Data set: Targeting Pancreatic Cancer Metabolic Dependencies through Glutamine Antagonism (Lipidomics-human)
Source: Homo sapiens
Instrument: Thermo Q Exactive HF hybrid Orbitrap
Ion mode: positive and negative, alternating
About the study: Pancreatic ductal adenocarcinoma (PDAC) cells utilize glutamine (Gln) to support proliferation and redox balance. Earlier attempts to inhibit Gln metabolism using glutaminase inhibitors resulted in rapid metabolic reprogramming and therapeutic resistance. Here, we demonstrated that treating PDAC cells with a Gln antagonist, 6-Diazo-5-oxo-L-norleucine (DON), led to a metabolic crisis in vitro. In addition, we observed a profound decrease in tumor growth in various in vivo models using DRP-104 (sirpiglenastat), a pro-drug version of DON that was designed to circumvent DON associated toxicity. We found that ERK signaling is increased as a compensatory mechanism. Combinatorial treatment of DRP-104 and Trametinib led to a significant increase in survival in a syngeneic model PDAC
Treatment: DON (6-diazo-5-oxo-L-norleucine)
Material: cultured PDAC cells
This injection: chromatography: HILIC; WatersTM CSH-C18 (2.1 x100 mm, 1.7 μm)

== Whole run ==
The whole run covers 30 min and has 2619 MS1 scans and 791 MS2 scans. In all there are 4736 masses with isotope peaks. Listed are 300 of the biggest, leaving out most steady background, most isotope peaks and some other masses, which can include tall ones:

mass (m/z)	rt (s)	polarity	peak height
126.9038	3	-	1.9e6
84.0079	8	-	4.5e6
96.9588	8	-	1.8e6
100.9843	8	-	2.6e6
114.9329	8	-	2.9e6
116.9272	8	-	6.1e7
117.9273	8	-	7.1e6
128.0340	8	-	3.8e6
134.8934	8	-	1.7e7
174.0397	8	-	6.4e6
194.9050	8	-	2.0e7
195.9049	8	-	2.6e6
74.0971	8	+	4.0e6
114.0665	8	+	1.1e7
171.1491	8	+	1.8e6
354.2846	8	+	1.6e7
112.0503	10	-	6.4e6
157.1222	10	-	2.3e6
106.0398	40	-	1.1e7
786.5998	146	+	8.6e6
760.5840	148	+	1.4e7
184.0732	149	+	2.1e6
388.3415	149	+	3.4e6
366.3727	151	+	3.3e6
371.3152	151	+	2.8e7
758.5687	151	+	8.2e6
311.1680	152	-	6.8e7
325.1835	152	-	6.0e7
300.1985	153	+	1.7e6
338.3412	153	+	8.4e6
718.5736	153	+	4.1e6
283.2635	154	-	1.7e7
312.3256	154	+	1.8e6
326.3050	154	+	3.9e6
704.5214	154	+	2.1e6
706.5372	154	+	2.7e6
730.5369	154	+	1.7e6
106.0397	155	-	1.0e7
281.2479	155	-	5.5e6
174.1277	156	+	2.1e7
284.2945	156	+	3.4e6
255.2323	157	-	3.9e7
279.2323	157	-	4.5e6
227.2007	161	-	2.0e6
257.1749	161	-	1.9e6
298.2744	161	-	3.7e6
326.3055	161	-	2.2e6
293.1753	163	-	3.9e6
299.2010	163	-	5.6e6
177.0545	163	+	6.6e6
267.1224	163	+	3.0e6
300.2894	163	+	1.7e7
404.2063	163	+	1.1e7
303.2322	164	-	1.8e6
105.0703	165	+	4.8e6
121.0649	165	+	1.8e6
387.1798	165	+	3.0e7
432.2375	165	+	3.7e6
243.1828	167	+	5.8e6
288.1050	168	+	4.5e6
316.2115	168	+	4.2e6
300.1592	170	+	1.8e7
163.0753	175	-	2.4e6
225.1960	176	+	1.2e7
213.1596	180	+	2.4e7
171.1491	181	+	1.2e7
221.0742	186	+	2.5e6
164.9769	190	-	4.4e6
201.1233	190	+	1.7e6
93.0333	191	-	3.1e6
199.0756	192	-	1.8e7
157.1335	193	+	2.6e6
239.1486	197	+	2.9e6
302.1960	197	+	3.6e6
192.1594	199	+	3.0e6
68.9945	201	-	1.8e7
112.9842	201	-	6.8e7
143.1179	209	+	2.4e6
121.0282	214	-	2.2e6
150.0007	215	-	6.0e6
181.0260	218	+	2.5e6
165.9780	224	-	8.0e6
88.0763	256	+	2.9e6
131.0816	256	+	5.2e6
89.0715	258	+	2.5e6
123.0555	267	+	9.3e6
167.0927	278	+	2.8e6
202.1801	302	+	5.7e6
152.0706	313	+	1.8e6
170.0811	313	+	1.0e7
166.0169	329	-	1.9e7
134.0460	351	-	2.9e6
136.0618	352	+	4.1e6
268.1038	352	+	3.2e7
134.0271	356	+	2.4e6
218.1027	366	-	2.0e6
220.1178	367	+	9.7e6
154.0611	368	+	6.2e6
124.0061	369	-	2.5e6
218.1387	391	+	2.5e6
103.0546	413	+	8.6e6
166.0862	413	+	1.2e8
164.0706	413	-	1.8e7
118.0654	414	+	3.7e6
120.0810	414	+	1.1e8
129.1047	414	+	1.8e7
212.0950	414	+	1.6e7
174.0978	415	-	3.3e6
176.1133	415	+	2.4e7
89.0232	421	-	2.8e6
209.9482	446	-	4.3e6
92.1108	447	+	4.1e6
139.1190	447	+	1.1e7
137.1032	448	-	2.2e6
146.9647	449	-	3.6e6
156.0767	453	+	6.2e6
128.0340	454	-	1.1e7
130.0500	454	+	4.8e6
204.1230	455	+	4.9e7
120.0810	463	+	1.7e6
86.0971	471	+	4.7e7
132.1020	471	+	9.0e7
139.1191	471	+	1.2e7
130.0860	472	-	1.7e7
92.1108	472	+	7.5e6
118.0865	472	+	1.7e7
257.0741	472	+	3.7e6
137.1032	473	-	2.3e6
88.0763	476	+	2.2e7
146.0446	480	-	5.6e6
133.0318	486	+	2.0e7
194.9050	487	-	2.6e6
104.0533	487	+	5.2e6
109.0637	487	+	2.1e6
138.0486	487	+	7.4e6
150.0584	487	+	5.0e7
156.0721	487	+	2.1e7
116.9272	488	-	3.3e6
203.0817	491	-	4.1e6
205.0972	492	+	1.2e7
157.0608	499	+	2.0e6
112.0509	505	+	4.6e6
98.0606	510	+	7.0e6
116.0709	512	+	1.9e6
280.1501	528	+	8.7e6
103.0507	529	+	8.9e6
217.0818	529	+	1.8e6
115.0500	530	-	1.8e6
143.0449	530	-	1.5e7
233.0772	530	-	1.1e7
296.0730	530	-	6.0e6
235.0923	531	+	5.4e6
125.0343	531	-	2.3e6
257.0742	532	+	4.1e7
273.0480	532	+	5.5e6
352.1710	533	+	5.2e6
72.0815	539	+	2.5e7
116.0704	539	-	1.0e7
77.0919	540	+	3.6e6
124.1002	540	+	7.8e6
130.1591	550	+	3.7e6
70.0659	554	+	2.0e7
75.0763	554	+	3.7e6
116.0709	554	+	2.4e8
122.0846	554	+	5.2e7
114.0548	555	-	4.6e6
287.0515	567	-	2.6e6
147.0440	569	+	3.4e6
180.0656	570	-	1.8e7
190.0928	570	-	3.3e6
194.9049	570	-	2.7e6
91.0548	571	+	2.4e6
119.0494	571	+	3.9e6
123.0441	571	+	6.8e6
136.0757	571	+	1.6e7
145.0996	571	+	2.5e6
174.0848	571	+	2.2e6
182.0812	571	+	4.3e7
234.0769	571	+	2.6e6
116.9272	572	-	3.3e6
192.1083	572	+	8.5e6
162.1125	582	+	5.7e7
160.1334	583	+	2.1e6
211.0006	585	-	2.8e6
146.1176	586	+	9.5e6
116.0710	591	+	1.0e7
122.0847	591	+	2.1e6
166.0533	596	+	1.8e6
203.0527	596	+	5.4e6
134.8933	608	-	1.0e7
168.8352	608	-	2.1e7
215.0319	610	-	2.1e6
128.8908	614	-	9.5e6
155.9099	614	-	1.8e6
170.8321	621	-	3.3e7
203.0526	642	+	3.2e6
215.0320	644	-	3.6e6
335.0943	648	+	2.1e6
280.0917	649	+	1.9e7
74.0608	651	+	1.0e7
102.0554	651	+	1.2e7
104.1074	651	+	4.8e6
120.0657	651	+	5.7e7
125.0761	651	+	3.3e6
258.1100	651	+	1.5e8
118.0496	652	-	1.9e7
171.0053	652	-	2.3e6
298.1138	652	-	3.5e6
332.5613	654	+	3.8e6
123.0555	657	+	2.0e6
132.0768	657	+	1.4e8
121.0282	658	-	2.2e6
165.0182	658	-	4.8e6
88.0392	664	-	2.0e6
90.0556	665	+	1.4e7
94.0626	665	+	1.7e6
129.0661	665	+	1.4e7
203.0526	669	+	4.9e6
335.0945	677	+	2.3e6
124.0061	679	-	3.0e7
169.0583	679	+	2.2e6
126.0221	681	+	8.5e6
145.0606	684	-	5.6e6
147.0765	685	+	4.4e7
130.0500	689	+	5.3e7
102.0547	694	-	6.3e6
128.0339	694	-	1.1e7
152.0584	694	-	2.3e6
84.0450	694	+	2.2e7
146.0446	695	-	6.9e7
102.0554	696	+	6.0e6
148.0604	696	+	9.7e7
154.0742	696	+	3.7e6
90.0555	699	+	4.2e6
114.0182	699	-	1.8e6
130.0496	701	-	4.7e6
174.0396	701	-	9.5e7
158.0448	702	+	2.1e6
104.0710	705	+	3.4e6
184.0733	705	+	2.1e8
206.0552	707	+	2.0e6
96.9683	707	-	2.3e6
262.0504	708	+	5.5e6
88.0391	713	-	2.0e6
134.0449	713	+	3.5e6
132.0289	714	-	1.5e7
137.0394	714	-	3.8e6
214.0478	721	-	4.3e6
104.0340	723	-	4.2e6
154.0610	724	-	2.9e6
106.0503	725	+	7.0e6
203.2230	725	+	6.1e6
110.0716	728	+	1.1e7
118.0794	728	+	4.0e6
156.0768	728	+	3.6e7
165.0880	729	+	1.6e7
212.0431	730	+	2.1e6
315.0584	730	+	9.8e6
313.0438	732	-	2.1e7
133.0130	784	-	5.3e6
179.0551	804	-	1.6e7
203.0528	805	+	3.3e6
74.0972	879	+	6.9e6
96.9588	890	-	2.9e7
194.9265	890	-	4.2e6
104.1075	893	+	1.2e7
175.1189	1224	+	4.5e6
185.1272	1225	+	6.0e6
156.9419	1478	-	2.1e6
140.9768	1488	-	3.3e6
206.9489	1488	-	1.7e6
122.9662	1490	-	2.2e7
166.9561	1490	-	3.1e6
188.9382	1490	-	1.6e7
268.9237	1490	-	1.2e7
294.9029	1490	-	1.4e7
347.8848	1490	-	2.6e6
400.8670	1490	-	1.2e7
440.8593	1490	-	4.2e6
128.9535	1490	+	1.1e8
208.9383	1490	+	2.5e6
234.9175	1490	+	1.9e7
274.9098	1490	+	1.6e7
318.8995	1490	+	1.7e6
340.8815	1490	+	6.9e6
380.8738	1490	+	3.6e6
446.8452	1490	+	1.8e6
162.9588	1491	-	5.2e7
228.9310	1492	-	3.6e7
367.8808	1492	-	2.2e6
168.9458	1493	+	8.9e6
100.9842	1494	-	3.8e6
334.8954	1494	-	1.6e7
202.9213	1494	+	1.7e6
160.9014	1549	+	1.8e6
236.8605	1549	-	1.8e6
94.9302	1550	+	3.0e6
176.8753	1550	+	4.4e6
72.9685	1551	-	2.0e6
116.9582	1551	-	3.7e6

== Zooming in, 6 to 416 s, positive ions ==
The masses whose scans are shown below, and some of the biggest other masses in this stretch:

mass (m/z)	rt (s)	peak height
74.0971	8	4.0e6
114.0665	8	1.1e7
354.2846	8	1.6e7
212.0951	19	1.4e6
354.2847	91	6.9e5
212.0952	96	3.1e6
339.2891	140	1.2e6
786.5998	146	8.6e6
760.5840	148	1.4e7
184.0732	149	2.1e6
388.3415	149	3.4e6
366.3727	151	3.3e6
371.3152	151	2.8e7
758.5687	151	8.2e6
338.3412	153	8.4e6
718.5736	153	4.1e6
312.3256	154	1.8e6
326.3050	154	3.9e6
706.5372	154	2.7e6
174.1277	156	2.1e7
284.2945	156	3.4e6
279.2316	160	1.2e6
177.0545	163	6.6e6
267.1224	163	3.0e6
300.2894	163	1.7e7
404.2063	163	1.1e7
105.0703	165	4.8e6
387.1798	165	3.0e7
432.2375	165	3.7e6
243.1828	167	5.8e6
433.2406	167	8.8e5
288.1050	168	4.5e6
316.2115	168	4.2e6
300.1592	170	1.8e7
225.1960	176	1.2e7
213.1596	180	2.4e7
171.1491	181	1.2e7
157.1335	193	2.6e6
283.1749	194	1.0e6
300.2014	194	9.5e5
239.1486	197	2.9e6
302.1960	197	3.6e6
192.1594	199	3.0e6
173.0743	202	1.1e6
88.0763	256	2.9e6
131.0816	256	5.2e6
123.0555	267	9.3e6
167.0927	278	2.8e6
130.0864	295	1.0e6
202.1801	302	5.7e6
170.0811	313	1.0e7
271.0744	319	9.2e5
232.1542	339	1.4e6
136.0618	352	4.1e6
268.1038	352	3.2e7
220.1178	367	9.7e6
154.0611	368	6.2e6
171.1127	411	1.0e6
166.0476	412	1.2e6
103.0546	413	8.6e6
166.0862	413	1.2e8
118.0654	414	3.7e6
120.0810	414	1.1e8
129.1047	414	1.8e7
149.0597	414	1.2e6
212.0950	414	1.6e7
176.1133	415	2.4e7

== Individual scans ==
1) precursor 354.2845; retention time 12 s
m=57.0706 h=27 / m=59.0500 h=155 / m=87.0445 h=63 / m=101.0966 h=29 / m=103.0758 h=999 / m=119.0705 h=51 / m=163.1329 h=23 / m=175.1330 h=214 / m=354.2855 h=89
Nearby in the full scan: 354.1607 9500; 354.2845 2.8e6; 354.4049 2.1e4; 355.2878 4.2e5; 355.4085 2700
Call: Likely formula C17H36O6 ([M+NH4]+, ion C17H40NO6+). Class: Organooxygen compounds.
Structure candidates for C17H36O6 [M+NH4]+, most likely first:
25% CCCCOCCOCCOCOCCOCCOCCCC
75% other
Peak assignments:
59.0500 C3H7O+
87.0445 C4H7O2+
103.0758 C5H11O2+
119.0705 C5H11O3+
175.1330 C9H19O3+
354.2855 precursor

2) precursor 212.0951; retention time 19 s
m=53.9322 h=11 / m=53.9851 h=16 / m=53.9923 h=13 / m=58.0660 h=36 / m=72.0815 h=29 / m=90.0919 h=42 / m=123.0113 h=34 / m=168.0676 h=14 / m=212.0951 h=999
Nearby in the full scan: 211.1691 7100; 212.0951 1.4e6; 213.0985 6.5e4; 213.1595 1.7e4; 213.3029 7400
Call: Composition C7H18NO4S+; not identified further. Class: Organic sulfonic acids and derivatives.
Peak assignments:
58.0660 C3H8N+
72.0815 C4H10N+
90.0919 C4H12NO+
123.0113 C3H7O3S+
212.0951 precursor

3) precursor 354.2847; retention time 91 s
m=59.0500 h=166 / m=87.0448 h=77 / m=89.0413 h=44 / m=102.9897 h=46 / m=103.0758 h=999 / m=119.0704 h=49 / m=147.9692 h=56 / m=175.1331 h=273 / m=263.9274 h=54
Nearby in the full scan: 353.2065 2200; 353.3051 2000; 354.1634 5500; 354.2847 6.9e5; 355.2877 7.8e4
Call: Likely formula C17H36O6 ([M+NH4]+, ion C17H40NO6+). Class: Organooxygen compounds.
Structure candidates for C17H36O6 [M+NH4]+, most likely first:
24% CCCCOCCOCCOCOCCOCCOCCCC
76% other
Peak assignments:
59.0500 C3H7O+
87.0448 C4H7O2+
103.0758 C5H11O2+
119.0704 C5H11O3+
175.1331 C9H19O3+

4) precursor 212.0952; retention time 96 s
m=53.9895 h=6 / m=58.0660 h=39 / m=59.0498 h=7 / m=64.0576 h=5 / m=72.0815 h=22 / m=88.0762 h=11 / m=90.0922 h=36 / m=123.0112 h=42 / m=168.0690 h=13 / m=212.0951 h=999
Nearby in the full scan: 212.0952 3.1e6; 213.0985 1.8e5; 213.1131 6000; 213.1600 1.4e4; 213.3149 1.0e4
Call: Composition C7H18NO4S+; not identified further. Class: Organic sulfonic acids and derivatives.
Peak assignments:
58.0660 C3H8N+
59.0498 C3H7O+
72.0815 C4H10N+
88.0762 C4H10NO+
90.0922 C4H12NO+
123.0112 C3H7O3S+
168.0690 C5H14NO3S+
212.0951 precursor

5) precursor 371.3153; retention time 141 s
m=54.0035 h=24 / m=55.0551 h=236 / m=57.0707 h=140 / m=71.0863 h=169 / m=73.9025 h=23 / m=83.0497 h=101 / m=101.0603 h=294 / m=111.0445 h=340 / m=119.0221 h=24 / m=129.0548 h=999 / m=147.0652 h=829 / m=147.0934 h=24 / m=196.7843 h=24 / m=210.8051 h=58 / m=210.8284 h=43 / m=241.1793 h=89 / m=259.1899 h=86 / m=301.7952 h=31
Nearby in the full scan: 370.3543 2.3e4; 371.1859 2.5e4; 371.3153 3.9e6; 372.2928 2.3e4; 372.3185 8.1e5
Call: Neutral formula C22H42O4 ([M+H]+); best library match Di(2-ethylhexyl) adipate, SMILES CCCCC(CC)COC(=O)CCCCC(=O)OCC(CC)CCCC. Compound class: Lipids and lipid-like molecules / Fatty Acyls.
Peak assignments:
55.0551 C4H7+
57.0707 C4H9+
71.0863 C5H11+
83.0497 C5H7O+
101.0603 C5H9O2+
111.0445 C6H7O2+
129.0548 C6H9O3+
147.0652 C6H11O4+

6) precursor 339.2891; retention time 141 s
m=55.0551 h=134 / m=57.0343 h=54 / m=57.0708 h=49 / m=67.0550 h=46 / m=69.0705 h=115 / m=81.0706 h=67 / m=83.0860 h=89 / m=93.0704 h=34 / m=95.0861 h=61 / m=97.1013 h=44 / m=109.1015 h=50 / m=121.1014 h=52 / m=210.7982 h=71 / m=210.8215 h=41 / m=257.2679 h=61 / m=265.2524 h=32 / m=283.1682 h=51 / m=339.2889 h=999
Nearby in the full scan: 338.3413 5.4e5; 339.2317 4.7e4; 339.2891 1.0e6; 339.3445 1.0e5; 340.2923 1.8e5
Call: Composition C21H39O3+; not identified further. Class: Glycerolipids.
Peak assignments:
55.0551 C4H7+
57.0343 C3H5O+
57.0708 C4H9+
67.0550 C5H7+
69.0705 C5H9+
81.0706 C6H9+
83.0860 C6H11+
93.0704 C7H9+
95.0861 C7H11+
97.1013 C7H13+
109.1015 C8H13+
121.1014 C9H13+
265.2524 C18H33O+
339.2889 precursor

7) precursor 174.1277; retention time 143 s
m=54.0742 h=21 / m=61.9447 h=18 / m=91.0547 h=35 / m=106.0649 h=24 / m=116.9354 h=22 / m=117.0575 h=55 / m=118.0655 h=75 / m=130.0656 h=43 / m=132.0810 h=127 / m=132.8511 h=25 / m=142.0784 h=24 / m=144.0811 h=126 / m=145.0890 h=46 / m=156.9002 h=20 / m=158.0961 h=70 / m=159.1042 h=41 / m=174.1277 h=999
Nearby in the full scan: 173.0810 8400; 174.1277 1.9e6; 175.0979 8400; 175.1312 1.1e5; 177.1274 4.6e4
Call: Likely 2,2,4-Trimethyl-1,2-dihydroquinoline, CC1=CC(C)(C)Nc2ccccc21 (C12H15N, [M+H]+). Class: Quinolines and derivatives.
Structure candidates for C12H15N [M+H]+, most likely first:
84% 2,2,4-Trimethyl-1,2-dihydroquinoline, CC1=CC(C)(C)Nc2ccccc21
16% other
Peak assignments:
91.0547 C7H7+
106.0649 C7H8N+
117.0575 C8H7N+•
118.0655 C8H8N+
130.0656 C9H8N+
132.0810 C9H10N+
142.0784 C11H10+•
144.0811 C10H10N+
145.0890 C10H11N+•
158.0961 C11H12N+
159.1042 C11H13N+•
174.1277 precursor

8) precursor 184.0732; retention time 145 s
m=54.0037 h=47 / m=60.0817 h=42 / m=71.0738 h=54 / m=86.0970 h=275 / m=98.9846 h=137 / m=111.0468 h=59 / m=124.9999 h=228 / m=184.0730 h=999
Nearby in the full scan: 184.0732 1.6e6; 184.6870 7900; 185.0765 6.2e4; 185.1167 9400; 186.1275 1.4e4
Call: Composition C5H15NO4P+; not identified further. Possibly formed in the source.
Peak assignments:
60.0817 C3H10N+
86.0970 C5H12N+
98.9846 H4O4P+
124.9999 C2H6O4P+
184.0730 precursor

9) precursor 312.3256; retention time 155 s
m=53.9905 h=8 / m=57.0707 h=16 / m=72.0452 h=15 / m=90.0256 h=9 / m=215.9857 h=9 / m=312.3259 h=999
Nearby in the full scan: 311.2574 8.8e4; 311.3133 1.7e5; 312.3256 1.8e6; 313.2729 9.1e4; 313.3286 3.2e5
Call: Composition C20H42NO+; not identified further.
Structure candidates for C20H41NO [M+H]+, most likely first:
6% N,N-diethylhexadecanamide, CCCCCCCCCCCCCCCC(=O)N(CC)CC
3% Icosanamide, CCCCCCCCCCCCCCCCCCCC(N)=O
3% CCNC(=O)C(CCC(C)CC(C)(C)C)C(C)CC(C)(C)C
88% other
Peak assignments:
57.0707 C4H9+
72.0452 C3H6NO+
312.3259 precursor

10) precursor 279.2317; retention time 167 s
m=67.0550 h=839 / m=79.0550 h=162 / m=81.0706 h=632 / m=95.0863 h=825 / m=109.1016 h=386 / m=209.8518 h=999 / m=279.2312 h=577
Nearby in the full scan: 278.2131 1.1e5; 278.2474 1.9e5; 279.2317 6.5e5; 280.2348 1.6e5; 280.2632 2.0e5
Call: Composition C18H31O2+; not identified further. Class: Fatty Acyls.
Peak assignments:
67.0550 C5H7+
79.0550 C6H7+
81.0706 C6H9+
95.0863 C7H11+
109.1016 C8H13+
279.2312 precursor

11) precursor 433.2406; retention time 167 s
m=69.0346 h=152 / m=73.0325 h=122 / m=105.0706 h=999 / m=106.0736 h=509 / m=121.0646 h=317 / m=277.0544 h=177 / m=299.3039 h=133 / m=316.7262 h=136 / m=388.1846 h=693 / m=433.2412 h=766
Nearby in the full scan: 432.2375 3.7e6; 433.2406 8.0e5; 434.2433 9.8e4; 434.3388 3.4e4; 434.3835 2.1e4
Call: Tentative composition C24H34NO6+. What was isolated is the M+1 isotope of that ion.

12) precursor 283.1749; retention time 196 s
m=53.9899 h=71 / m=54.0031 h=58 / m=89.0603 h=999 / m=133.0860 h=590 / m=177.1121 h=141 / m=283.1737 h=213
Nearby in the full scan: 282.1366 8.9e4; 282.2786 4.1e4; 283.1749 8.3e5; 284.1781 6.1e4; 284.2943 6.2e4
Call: Likely Hexaethylene glycol, OCCOCCOCCOCCOCCOCCO or a close isomer (C12H26O7, [M+H]+). Class: Organooxygen compounds.
Structure candidates for C12H26O7 [M+H]+, most likely first:
44% Hexaethylene glycol, OCCOCCOCCOCCOCCOCCO
56% other
Peak assignments:
89.0603 C4H9O2+
133.0860 C6H13O3+
177.1121 C8H17O4+
283.1737 precursor

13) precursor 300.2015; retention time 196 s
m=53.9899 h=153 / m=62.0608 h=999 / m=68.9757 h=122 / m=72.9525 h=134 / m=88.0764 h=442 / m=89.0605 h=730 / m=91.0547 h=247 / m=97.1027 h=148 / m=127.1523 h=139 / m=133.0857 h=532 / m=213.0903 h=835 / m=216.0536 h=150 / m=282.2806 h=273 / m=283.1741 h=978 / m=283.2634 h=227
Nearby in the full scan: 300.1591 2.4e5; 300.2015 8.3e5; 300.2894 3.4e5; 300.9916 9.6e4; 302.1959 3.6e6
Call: Comes out with scan 12, and the two masses fit one molecule, C12H26O7, as [M+H]+ there and [M+NH4]+ here. The ion is then C12H30NO7+.

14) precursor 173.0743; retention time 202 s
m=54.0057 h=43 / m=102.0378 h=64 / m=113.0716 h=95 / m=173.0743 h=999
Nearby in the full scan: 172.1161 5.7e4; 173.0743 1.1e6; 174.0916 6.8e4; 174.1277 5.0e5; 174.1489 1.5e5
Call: Likely formula C7H12N2OS ([M+H]+, ion C7H13N2OS+).
Structure candidates for C7H12N2OS [M+H]+, most likely first:
22% CC1CN2C(C=O)CNC2S1
4% 7-(methylamino)-5-thia-1-azabicyclo[4.2.0]octan-8-one, CNC1C(=O)N2CCCSC12
74% other
Peak assignments:
102.0378 C4H8NS+
113.0716 C5H9N2O+
173.0743 precursor

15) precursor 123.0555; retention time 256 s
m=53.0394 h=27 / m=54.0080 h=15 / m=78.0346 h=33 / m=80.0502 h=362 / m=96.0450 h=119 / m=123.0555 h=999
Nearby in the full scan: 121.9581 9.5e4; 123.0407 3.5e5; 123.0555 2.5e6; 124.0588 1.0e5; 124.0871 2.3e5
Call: Best structure, with high confidence: Nicotinamide, NC(=O)c1cccnc1 (C6H6N2O, [M+H]+). Class: Pyridines and derivatives.
Structure candidates for C6H6N2O [M+H]+, most likely first:
98% Nicotinamide, NC(=O)c1cccnc1
2% other
Peak assignments:
53.0394 C4H5+
78.0346 C5H4N+
80.0502 C5H6N+
96.0450 C5H6NO+
123.0555 precursor

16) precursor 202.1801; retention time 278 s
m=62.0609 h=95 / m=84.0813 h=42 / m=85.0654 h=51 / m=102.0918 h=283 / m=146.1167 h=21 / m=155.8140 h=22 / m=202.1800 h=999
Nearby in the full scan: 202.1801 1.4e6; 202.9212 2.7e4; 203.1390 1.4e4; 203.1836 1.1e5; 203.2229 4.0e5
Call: Neutral formula C11H23NO2 ([M+H]+); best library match 4-Hydroxy-1-(2-hydroxyethyl)-2,2,6,6-tetramethylpiperidine, SMILES CC1(C)CC(O)CC(C)(C)N1CCO.
Peak assignments:
62.0609 C2H8NO+
84.0813 C5H10N+ tetrahydropyridinium (piperidine type)
85.0654 C5H9O+
102.0918 C5H12NO+
202.1800 precursor

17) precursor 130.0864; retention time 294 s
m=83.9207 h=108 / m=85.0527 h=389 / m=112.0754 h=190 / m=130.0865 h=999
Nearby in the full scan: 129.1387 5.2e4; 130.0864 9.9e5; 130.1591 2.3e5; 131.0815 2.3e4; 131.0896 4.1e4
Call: Composition C6H12NO2+; not identified further.
Structure candidates for C6H11NO2 [M+H]+, most likely first:
11% Isonipecotic acid, O=C(O)C1CCNCC1
89% other
Peak assignments:
112.0754 C6H10NO+
130.0865 precursor

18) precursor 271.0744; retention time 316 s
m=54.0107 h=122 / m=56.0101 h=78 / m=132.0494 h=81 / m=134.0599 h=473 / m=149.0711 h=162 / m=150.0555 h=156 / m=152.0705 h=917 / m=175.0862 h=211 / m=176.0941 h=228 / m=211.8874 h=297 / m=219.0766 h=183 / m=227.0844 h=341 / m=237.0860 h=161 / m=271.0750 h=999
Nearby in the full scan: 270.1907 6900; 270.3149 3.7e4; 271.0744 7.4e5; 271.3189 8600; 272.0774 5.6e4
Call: Tentatively Cc1ncc(CO)c(C2NC(C(=O)O)CS2)c1O (C11H14N2O4S, [M+H]+).
Structure candidates for C11H14N2O4S [M+H]+, most likely first:
54% Cc1ncc(CO)c(C2NC(C(=O)O)CS2)c1O
7% Cc1ncc(CO)c(C=NC(CS)C(=O)O)c1O (in silico)
39% other
Peak assignments:
134.0599 C8H8NO+
149.0711 C8H9N2O+
150.0555 C8H8NO2+
152.0705 C8H10NO2+
175.0862 C10H11N2O+
176.0941 C10H12N2O+•
219.0766 C11H11N2O3+
271.0750 precursor

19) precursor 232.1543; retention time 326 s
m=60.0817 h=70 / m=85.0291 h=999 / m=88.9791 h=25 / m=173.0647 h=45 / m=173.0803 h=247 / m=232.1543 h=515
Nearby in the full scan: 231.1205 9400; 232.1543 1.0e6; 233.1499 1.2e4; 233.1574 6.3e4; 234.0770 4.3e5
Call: [M+H]+ of CAR 4:0, C11H21NO4 (rule-based lipid annotation).
Peak assignments:
60.0817 C3H10N+
85.0291 C4H5O2+
232.1543 precursor

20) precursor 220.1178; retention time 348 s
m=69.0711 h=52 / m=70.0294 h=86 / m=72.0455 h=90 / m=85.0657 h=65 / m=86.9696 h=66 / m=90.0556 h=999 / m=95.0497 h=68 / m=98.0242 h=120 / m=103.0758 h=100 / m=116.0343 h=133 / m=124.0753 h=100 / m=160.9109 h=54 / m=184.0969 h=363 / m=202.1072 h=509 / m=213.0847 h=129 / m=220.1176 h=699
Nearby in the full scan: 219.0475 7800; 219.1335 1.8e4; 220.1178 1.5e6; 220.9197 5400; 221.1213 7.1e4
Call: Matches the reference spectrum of pantothenic acid. Formula C9H17NO5, ion [M+H]+, structure CC(C)(CO)C(O)C(=O)NCCC(=O)O. Belongs to Organooxygen compounds.
Peak assignments:
69.0711 C5H9+
72.0455 C3H6NO+
85.0657 C5H9O+
90.0556 C3H8NO2+
95.0497 C6H7O+
98.0242 C4H4NO2+
103.0758 C5H11O2+
116.0343 C4H6NO3+
124.0753 C7H10NO+
184.0969 C9H14NO3+
202.1072 C9H16NO4+
220.1176 precursor

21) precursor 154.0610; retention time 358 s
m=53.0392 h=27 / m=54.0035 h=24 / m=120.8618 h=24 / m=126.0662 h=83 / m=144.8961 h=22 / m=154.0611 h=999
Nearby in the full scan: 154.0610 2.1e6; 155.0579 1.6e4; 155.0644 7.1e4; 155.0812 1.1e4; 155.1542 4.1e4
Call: Likely formula C6H7N3O2 ([M+H]+, ion C6H8N3O2+).
Structure candidates, most likely first:
14% 6-diazo-5-oxo-L-norleucine, [N-]=[N+]=CC(=O)CCC(N)C(=O)O as [M+H-H2O]+
9% Cc1cnc(NC=O)[nH]c1=O as [M+H]+ (in silico)
77% other
Peak assignments:
53.0392 C4H5+
126.0662 C5H8N3O+
154.0611 precursor

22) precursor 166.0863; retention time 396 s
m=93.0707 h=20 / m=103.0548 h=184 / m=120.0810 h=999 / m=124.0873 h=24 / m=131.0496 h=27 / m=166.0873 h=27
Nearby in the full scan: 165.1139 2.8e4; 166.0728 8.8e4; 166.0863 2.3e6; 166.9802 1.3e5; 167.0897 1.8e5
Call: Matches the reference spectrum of Phenylalanine. Formula C9H11NO2, ion [M+H]+, structure NC(Cc1ccccc1)C(=O)O. (Organic acids and derivatives > Carboxylic acids and derivatives).
Peak assignments:
93.0707 C7H9+
103.0548 C8H7+
120.0810 C8H10N+
131.0496 C9H7O+
166.0873 precursor

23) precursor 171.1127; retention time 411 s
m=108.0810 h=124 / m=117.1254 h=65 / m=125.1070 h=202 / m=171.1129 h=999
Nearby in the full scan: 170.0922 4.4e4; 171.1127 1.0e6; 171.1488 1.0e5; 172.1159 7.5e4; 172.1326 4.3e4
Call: Composition C8H15N2O2+; not identified further. Class: Carboxylic acids and derivatives.
Structure candidates for C8H14N2O2 [M+H]+, most likely first:
8% CC1(C)C(=NO)C(C)(C)C1=NO
3% O=C(O)C1CC2CCNC2CN1
89% other
Peak assignments:
108.0810 C7H10N+
125.1070 C7H13N2+
171.1129 precursor

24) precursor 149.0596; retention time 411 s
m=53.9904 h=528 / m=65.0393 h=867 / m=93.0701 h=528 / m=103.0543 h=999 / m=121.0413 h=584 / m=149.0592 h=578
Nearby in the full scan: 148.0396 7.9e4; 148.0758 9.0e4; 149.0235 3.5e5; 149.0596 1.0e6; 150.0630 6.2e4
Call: Composition C9H9O2+; not identified further.
Structure candidates for C9H8O2 [M+H]+, most likely first:
12% 3,4-dihydroisocoumarin, O=C1OCCc2ccccc21
9% 1,4a,5,5a-tetrahydrocyclopropa[f][2]benzofuran-3-one, O=C1OCC2=CC3CC3C=C12
4% 1,6-dihydrocyclohepta[c]furan-3-one, O=C1OCC2=C1C=CCC=C2
75% other
Peak assignments:
65.0393 C5H5+
93.0701 C7H9+
103.0543 C8H7+
149.0592 precursor

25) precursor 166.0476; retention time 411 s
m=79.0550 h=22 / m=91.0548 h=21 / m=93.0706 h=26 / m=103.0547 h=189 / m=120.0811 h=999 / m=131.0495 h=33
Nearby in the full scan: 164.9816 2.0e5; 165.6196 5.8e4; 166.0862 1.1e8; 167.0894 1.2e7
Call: Formula: undetermined. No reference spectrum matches. The spectrum may be mixed.

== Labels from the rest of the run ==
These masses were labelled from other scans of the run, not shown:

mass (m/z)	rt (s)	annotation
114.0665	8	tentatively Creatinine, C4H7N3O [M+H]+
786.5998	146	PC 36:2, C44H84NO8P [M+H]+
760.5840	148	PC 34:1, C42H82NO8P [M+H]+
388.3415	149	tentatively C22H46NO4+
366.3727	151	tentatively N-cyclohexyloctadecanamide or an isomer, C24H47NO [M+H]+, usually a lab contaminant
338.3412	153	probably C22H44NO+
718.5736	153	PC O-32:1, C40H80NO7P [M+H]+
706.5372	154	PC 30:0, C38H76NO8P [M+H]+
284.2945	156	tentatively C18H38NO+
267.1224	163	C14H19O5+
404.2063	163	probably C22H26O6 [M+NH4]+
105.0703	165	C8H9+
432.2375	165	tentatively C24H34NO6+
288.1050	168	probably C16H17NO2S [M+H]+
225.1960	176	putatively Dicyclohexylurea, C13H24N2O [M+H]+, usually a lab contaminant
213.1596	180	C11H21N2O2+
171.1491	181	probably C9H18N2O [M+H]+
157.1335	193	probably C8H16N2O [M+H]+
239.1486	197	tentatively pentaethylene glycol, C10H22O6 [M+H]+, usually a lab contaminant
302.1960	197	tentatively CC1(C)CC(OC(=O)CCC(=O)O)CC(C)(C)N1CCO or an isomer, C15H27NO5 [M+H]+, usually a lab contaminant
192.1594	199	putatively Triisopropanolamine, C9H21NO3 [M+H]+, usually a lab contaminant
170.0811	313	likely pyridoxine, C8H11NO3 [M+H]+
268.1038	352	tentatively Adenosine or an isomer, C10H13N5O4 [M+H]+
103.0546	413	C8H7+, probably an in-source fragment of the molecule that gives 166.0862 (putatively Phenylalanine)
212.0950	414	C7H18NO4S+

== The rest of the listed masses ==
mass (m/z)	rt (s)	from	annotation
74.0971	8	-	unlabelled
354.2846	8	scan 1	probably C17H36O6 [M+NH4]+
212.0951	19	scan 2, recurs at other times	C7H18NO4S+ (perhaps background, or a peak's tail)
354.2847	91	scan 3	probably C17H36O6 [M+NH4]+
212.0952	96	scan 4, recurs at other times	C7H18NO4S+ (perhaps background, or a peak's tail)
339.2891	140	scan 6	C21H39O3+
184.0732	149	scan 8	C5H15NO4P+
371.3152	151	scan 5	putatively Di(2-ethylhexyl) adipate, C22H42O4 [M+H]+, usually a lab contaminant
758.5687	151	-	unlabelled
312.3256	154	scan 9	C20H42NO+
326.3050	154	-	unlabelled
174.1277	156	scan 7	likely 2,2,4-Trimethyl-1,2-dihydroquinoline, C12H15N [M+H]+, usually a lab contaminant
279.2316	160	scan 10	C18H31O2+
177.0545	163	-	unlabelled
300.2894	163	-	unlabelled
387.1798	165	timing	probably [M+H]+ of the molecule that gives 404.2063 (C22H26O6)
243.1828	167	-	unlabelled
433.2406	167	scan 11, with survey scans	probably an isotope peak of 432.2375
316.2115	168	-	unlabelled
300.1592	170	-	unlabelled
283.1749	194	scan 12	likely Hexaethylene glycol or an isomer, C12H26O7 [M+H]+, usually a lab contaminant
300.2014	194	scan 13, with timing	probably [M+NH4]+ of the molecule that gives 283.1749 (likely Hexaethylene glycol or an isomer), usually a lab contaminant
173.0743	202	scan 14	probably C7H12N2OS [M+H]+
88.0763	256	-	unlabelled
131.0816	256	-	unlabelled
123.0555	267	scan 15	Nicotinamide, C6H6N2O [M+H]+
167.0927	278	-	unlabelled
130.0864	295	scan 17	C6H12NO2+
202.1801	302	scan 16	putatively 4-Hydroxy-1-(2-hydroxyethyl)-2,2,6,6-tetramethylpiperidine, C11H23NO2 [M+H]+, usually a lab contaminant
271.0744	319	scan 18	tentatively Cc1ncc(CO)c(C2NC(C(=O)O)CS2)c1O, C11H14N2O4S [M+H]+
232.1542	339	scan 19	CAR 4:0, C11H21NO4 [M+H]+
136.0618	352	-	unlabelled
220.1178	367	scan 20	putatively pantothenic acid, C9H17NO5 [M+H]+
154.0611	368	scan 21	probably C6H7N3O2 [M+H]+
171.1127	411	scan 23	C8H15N2O2+
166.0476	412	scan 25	unlabelled
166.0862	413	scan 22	putatively Phenylalanine, C9H11NO2 [M+H]+
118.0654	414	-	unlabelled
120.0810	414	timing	probably an in-source fragment of the molecule that gives 166.0862 (putatively Phenylalanine)
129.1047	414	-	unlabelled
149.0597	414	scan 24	C9H9O2+
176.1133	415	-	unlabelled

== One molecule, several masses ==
- At 163 s, 2 masses probably come from one molecule, C22H26O6: 404.2063 [M+NH4]+ and 387.1798 [M+H]+.
- At 194 s, 2 masses probably come from one molecule, likely Hexaethylene glycol or an isomer (C12H26O7), usually a lab contaminant: 283.1749 [M+H]+ and 300.2014 [M+NH4]+.
- At 413 s, 3 masses probably come from one molecule, putatively Phenylalanine (C9H11NO2): 166.0862 [M+H]+, 103.0546 fragment and 120.0810 fragment.